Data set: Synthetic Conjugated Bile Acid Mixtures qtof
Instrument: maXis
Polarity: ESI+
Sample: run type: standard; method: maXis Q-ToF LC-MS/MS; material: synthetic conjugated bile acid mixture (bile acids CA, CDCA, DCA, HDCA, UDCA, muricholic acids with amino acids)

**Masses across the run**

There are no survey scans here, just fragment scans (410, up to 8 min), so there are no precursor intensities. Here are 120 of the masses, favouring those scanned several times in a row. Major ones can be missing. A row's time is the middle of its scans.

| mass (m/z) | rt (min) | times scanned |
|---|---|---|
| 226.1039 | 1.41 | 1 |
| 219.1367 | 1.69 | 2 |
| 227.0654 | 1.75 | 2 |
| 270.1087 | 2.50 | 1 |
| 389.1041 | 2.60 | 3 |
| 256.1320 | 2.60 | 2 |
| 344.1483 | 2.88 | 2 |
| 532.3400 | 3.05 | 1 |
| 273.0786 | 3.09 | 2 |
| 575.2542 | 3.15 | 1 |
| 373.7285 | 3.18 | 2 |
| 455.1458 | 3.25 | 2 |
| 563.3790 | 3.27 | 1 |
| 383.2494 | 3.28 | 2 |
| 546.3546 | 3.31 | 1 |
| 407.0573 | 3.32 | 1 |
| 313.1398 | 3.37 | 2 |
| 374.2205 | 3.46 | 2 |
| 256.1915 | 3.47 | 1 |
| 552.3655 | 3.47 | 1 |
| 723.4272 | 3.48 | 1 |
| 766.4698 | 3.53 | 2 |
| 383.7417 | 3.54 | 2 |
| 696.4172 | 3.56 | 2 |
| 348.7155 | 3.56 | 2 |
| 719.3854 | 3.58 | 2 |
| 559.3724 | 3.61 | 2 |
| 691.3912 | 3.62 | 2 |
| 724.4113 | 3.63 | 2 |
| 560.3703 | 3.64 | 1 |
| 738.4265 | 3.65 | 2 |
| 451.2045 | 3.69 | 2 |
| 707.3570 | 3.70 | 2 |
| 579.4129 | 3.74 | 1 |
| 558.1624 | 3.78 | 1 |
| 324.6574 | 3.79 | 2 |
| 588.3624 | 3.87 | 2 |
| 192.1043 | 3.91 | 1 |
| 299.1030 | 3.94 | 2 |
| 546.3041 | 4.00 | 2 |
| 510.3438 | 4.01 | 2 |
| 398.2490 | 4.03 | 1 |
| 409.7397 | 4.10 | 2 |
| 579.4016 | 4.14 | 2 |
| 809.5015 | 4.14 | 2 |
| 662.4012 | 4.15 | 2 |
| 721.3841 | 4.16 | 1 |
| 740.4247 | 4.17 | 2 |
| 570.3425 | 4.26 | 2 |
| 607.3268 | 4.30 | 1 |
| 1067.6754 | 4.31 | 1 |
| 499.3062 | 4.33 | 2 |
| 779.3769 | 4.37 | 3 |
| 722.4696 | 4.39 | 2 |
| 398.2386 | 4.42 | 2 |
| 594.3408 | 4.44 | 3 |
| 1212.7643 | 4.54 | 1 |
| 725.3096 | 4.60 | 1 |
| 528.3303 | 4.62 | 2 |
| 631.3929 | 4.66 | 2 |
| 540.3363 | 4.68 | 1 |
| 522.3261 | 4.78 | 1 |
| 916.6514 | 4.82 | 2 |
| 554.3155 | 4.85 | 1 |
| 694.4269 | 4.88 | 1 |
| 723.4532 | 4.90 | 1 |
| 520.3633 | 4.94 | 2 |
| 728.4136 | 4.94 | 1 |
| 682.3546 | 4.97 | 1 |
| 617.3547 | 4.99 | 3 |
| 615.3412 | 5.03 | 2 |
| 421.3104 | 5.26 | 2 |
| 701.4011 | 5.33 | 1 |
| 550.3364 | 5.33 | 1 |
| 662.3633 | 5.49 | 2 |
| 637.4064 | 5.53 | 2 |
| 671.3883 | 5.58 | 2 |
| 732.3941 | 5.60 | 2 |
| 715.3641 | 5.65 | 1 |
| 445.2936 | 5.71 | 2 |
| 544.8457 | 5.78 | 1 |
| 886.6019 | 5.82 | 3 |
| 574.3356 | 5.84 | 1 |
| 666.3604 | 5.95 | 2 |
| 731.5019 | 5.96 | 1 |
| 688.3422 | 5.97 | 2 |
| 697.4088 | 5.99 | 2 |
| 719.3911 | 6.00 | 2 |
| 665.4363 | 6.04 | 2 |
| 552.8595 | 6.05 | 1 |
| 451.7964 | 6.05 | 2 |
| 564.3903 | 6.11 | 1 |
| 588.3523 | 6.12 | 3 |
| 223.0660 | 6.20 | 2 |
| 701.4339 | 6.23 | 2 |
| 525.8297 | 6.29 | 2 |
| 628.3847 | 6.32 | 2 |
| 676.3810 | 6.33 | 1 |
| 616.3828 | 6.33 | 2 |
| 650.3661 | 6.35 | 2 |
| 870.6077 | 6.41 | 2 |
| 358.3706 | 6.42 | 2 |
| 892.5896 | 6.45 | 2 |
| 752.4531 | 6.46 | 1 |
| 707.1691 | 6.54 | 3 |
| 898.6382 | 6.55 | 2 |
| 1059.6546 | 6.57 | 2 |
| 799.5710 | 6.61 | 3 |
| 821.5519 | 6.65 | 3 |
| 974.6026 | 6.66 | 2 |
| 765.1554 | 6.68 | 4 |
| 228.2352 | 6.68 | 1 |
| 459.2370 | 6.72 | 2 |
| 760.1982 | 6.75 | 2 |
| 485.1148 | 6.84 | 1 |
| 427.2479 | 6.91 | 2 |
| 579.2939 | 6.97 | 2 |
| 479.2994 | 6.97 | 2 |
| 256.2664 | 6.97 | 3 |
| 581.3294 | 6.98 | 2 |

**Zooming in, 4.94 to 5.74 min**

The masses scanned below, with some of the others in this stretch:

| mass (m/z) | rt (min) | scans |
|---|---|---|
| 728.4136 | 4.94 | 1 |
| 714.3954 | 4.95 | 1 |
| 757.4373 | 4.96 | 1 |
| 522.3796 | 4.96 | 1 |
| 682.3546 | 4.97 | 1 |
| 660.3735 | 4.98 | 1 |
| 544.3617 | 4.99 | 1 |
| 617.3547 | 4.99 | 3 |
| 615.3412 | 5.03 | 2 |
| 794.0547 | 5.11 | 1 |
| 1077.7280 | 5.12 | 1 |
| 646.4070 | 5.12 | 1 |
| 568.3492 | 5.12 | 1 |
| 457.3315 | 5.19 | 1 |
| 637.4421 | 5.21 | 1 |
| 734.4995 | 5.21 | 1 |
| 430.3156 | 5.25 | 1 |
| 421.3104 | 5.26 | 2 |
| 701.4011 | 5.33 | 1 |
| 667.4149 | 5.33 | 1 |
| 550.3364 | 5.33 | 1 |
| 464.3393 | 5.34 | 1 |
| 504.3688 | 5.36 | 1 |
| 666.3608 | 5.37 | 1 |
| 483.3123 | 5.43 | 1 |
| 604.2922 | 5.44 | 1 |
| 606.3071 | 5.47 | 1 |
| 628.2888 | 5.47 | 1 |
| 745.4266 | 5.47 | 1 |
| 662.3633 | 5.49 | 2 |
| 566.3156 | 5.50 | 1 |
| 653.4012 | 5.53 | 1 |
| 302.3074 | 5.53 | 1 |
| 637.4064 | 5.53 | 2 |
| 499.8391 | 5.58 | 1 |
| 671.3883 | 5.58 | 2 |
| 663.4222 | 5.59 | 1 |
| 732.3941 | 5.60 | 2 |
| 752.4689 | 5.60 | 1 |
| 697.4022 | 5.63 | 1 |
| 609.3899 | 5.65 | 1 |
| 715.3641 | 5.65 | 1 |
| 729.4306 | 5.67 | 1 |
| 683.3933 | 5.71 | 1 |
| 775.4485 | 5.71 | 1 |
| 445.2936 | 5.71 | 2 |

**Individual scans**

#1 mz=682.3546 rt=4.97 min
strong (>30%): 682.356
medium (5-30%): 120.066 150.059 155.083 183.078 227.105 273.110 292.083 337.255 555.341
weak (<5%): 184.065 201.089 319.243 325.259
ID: Best ion formula, uncertain: C36H53NNaO10+. This ion alone may not settle the call.
Fragment ions: 120.066 = C4H10NO3+; 183.078 = C11H12NaO+; 201.089 = C11H14NaO2+; 227.105 = C13H16NaO2+; 273.110 = C14H18NaO4+; 292.083 = C14H14NO6+; 337.255 = C24H33O+; 682.356 = C36H53NNaO10+ precursor

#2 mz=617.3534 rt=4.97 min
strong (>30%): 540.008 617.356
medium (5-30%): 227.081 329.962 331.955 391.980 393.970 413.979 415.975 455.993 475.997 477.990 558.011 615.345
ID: Best ion formula, uncertain: C35H50N2NaO6+. This scan alone may not settle the call. Much of the strong signal is not assigned to this ion.

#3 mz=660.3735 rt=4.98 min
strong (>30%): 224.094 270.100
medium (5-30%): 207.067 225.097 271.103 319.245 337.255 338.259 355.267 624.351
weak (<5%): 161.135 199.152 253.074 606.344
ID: Ion C36H54NO10+, likely [M+H]+ of C36H53NO10; structure open.
Fragment ions: 207.067 = C11H11O4+; 224.094 = C11H14NO4+; 270.100 = C12H16NO6+; 319.245 = C24H31+; 337.255 = C24H33O+; 355.267 = C24H35O2+; 606.344 = C36H48NO7+ loss of 3 H2O

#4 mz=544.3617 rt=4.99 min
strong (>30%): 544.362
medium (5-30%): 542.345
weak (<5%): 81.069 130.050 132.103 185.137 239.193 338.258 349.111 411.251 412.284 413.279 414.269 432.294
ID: Best ion formula, uncertain: C30H51NNaO6+. This scan alone may not settle the call.

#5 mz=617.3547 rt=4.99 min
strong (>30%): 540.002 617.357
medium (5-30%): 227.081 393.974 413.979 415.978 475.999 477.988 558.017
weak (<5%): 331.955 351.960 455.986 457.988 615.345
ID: Best ion formula, uncertain: C35H50N2NaO6+. This scan alone may not settle the call.

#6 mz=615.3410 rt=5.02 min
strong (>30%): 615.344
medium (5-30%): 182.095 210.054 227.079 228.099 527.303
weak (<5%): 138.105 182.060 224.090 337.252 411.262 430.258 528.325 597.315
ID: Ion C35H48N2NaO6+, likely [M+Na]+ of C35H48N2O6; structure open. Likely class: Steroids and steroid derivatives. This scan alone may not settle the call.
Structure candidates for C35H48N2O6 [M+Na]+, most likely first: 0.10 CC(CCC(=O)NC(Cc1c[nH]c2ccccc12)C(=O)O)C1CCC2C3C(O)CC4CC(O)CCC4(C)C3CC(=O)C12C (in silico); 0.03 CC(CCC(=O)NC(Cc1c[nH]c2ccccc12)C(=O)O)C1CCC2C3C(=O)C(O)C4CC(O)CCC4(C)C3CCC12C (in silico); 0.87 none of these
Fragment ions: 182.060 = C12H8NO+; 182.095 = C11H13NNa+; 210.054 = C11H9NNaO2+; 224.090 = C9H15NNaO4+; 227.079 = C11H12N2NaO2+; 615.344 = C35H48N2NaO6+ precursor

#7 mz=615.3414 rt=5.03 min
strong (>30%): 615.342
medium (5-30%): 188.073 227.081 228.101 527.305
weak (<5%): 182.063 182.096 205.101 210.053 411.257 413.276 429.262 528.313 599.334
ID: Ion C35H48N2NaO6+, likely [M+Na]+ of C35H48N2O6; structure open. Likely class: Steroids and steroid derivatives.
Structure candidates for C35H48N2O6 [M+Na]+, most likely first: 0.13 CC(CCC(=O)NC(Cc1c[nH]c2ccccc12)C(=O)O)C1CCC2C3C(O)CC4CC(O)CCC4(C)C3CC(=O)C12C (in silico); 0.04 CC(CCC(=O)NC(Cc1c[nH]c2ccccc12)C(=O)O)C1CCC2C3C(=O)C(O)C4CC(O)CCC4(C)C3CCC12C (in silico); 0.83 none of these
Fragment ions: 182.096 = C11H13NNa+; 205.101 = C16H13+; 210.053 = C11H9NNaO2+; 228.101 = C12H15NNaO2+; 411.257 = C26H35O4+; 615.342 = C35H48N2NaO6+ precursor

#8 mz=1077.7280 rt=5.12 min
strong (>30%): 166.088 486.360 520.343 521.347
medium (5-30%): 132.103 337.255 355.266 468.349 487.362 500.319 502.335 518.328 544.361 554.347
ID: Small ions: 132.103 C6H14NO2+. No formula scored well. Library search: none.

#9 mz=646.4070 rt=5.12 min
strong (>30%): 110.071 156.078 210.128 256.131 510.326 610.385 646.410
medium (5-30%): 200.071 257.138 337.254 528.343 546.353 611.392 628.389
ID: Best ion formula, uncertain: C35H56N3O8+.
Fragment ions: 156.078 = C6H10N3O2+; 200.071 = C12H10NO2+; 210.128 = C15H16N+; 256.131 = C11H18N3O4+; 257.138 = C11H19N3O4+•; 337.254 = C24H33O+; 510.326 = C31H44NO5+ loss of C4H12N2O3; 528.343 = C27H48N2O8+•; 646.410 = C35H56N3O8+ precursor

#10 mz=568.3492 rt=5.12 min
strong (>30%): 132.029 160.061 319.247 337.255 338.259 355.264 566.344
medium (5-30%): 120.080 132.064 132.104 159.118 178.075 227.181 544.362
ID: The ion is C30H50NO9+.

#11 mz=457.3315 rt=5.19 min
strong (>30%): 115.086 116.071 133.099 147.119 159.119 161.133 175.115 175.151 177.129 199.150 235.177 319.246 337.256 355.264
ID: Best ion formula, uncertain: C29H45O4+.

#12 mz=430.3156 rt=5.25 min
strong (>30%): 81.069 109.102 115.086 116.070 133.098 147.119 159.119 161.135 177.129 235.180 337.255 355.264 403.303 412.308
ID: Precursor loses H2O to 412.308. Small ions: 159.119 C12H15+, 147.119 C11H15+, 109.102 C8H13+. No formula scored well. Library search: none.

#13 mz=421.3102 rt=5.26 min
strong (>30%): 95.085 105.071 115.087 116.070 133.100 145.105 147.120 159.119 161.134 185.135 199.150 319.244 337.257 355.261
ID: Small ions: 116.070 C5H10NO2+, 115.087 C5H11N2O+, 105.071 C8H9+, 95.085 C7H11+. No formula scored well. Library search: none.

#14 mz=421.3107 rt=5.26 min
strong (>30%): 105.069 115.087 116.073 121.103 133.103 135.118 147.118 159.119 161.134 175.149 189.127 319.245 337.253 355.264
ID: Small ions: 161.134 C12H17+, 147.118 C11H15+, 135.118 C10H15+, 133.103 C10H13+, 115.087 C5H11N2O+. No formula scored well. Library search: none.

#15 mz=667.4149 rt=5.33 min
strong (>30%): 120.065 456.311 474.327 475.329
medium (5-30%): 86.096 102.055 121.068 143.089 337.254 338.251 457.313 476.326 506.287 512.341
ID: Small ions: 120.065 C4H10NO3+, 102.055 C4H8NO2+. No formula scored well. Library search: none.

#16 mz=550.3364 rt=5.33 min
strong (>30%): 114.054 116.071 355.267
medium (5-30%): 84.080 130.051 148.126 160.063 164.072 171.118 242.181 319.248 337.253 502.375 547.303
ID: Best ion formula, uncertain: C30H48NO8+.
Fragment ions: 116.071 = C5H10NO2+; 130.051 = C5H8NO3+; 148.126 = C11H16+•; 164.072 = C9H10NO2+; 171.118 = C13H15+; 319.248 = C17H35O5+; 337.253 = C24H33O+; 355.267 = C24H35O2+ loss of C6H13NO6

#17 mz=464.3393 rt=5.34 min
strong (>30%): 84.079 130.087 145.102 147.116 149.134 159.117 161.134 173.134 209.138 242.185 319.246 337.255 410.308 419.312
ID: Best ion formula, uncertain: C27H46NO5+.

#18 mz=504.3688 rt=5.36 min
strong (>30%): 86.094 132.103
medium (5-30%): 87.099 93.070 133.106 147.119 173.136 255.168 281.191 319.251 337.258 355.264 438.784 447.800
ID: Ion C30H50NO5+, likely [M+H]+ of C30H49NO5; structure open. Much of the strong signal is not assigned to this ion.

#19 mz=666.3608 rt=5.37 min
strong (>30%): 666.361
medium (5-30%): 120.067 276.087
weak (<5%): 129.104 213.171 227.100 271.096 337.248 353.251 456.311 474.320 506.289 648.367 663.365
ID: Small ions: 120.067 C4H10NO3+. No formula scored well. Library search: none.

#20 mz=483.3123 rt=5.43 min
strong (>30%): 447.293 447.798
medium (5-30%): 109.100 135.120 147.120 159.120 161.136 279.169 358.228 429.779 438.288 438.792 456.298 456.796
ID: Precursor loses 2 H2O to 447.293. No formula scored well. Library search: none.

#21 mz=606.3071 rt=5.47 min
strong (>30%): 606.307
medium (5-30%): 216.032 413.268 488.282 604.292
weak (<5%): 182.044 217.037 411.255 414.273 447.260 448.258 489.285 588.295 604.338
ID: Best ion formula, uncertain: C30H49NNaO8S+.
Fragment ions: 182.044 = C6H9NNaO4+; 413.268 = C24H38NaO4+ loss of C6H11NO4S; 447.260 = C26H39O4S+ loss of C4H10NNaO4; 606.307 = C30H49NNaO8S+ precursor

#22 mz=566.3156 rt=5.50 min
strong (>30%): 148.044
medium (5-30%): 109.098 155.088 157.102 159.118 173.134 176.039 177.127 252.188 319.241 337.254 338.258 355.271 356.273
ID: Small ions: 173.134 C13H17+, 159.118 C12H15+, 157.102 C12H13+. No formula scored well. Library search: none.

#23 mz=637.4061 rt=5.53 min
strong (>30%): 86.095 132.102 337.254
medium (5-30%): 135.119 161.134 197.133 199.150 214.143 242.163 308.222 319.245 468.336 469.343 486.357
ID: Best ion formula, uncertain: C34H57N2O9+.
Fragment ions: 132.102 = C6H14NO2+; 161.134 = C12H17+; 197.133 = C15H17+; 199.150 = C15H19+; 319.245 = C24H31+; 337.254 = C24H33O+; 468.336 = C26H46NO6+ loss of C8H11NO3

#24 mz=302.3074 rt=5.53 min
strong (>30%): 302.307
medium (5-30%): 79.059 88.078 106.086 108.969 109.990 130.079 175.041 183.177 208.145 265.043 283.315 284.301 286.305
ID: Best ion formula, uncertain: C18H40NO2+. This scan alone may not settle the call.

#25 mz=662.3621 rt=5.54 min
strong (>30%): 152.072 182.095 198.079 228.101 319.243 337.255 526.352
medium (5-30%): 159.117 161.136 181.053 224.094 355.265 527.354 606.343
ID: Small ions: 159.117 C12H15+, 152.072 C8H10NO2+. No formula scored well. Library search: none.

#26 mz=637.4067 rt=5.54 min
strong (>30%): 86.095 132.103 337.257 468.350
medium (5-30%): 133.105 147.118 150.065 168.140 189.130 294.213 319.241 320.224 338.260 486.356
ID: Best ion formula, uncertain: C34H57N2O9+.
Fragment ions: 132.103 = C6H14NO2+; 147.118 = C11H15+; 168.140 = C10H18NO+; 294.213 = C20H26N2+•; 319.241 = C19H31N2O2+; 320.224 = C19H30NO3+; 468.350 = C30H46NO3+ loss of C4H11NO6

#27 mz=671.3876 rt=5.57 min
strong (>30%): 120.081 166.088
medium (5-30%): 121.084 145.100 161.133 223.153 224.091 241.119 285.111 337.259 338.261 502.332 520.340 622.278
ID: Small ions: 166.088 C9H12NO2+, 120.081 C8H10N+. Commonly read as 120.081 (phenylalanine immonium), though other structures fit. No formula scored well. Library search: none.

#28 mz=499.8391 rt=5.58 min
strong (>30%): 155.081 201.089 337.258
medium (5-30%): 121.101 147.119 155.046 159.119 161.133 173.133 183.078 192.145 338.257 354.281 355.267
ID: Small ions: 173.133 C13H17+, 161.133 C12H17+, 155.046 C6H7N2O3+, 147.119 C11H15+. No formula scored well. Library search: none.

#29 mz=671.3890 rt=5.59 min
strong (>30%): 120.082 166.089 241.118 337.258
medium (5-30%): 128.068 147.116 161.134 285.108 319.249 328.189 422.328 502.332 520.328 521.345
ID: Small ions: 161.134 C12H17+, 120.082 C8H10N+. Commonly read as 120.082 (phenylalanine immonium), though other structures fit. No formula scored well. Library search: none.

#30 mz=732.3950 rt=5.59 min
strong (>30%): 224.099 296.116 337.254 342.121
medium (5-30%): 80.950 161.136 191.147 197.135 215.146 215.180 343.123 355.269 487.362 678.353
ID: Best ion formula, uncertain: C39H58NO12+.
Fragment ions: 215.180 = C16H23+; 296.116 = C14H18NO6+; 337.254 = C24H33O+; 342.121 = C15H20NO8+; 487.362 = C34H47O2+; 678.353 = C35H52NO12+ loss of C4H6

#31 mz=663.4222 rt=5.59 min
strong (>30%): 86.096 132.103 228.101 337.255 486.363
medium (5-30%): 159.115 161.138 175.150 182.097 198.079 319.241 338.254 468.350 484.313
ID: Small ions: 132.103 C6H14NO2+, 86.096 C5H12N+. Commonly read as 86.096 (leucine or isoleucine immonium), though other structures fit. No formula scored well. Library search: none.

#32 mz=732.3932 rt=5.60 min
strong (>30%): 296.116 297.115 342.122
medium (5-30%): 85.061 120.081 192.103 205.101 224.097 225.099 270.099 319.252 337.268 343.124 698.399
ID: Best ion formula, uncertain: C39H58NO12+. This scan alone may not settle the call.
Fragment ions: 192.103 = C11H14NO2+; 205.101 = C16H13+; 225.099 = C8H17O7+; 270.099 = C12H16NO6+; 296.116 = C14H18NO6+; 297.115 = C18H17O4+; 319.252 = C20H33NO2+•; 342.122 = C15H20NO8+

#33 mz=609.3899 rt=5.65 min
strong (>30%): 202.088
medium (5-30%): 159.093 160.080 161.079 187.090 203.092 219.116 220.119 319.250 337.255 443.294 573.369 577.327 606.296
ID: The ion is C36H53N2O6+.
Fragment ions: 159.093 = C10H11N2+; 202.088 = C12H12NO2+; 220.119 = C9H18NO5+; 319.250 = C17H35O5+; 337.255 = C24H33O+; 443.294 = C26H39N2O4+ loss of C10H14O2; 573.369 = C36H49N2O4+ loss of 2 H2O

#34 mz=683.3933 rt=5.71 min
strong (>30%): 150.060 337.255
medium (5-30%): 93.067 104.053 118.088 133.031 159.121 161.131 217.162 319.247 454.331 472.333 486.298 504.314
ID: Small ions: 118.088 C5H12NO2+. No formula scored well. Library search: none.

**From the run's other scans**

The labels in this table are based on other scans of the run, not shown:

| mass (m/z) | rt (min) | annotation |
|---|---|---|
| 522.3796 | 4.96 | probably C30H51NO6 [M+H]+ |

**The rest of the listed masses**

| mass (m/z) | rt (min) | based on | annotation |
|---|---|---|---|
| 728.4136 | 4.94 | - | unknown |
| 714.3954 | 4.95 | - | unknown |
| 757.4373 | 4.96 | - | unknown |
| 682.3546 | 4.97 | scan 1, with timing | probably [M+Na]+ of the molecule that gives 660.3735 (C36H53NO10) |
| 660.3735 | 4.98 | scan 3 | probably C36H53NO10 [M+H]+ |
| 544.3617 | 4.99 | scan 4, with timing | probably [M+Na]+ of the molecule that gives 522.3796 (C30H51NO6) |
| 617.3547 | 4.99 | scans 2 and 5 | tentatively C35H50N2NaO6+ (the spectrum may be mixed) |
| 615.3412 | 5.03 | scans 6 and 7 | probably C35H48N2O6 [M+Na]+ |
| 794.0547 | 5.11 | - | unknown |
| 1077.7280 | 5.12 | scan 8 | unknown |
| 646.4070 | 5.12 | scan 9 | tentatively C35H56N3O8+ |
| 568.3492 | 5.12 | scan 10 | probably C30H50NO9+ |
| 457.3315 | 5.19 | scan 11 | tentatively C29H45O4+ |
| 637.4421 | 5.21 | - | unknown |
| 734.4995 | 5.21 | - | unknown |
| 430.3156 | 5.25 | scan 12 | unknown |
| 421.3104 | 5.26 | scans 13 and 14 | unknown |
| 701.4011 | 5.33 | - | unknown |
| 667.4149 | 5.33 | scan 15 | unknown |
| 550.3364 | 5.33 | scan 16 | tentatively C30H48NO8+ |
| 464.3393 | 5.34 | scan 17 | tentatively C27H46NO5+ |
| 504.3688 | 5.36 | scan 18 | probably C30H49NO5 [M+H]+ (the spectrum may be mixed) |
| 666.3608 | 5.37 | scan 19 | unknown |
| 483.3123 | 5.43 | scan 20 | unknown |
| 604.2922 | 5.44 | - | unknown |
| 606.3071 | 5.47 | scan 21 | tentatively C30H49NNaO8S+ |
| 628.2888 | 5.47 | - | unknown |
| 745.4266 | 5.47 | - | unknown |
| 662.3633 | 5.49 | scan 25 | unknown |
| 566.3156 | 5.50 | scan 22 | unknown |
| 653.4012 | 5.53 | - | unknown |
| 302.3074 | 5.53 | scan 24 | tentatively C18H40NO2+ |
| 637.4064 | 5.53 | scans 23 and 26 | tentatively C34H57N2O9+ |
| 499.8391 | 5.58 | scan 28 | unknown |
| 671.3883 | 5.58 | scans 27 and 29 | unknown |
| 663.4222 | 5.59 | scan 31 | unknown |
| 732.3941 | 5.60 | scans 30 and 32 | tentatively C39H58NO12+ |
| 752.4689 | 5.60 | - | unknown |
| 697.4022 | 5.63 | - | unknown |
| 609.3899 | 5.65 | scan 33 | C36H53N2O6+ |
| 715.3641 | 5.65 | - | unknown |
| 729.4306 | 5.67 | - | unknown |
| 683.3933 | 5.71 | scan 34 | unknown |
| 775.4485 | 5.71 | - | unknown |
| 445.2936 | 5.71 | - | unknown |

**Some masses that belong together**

- At 4.96 min, 2 masses probably come from one molecule, C30H51NO6: 522.3796 [M+H]+ and 544.3617 [M+Na]+.
- At 4.98 min, 2 masses probably come from one molecule, C36H53NO10: 660.3735 [M+H]+ and 682.3546 [M+Na]+.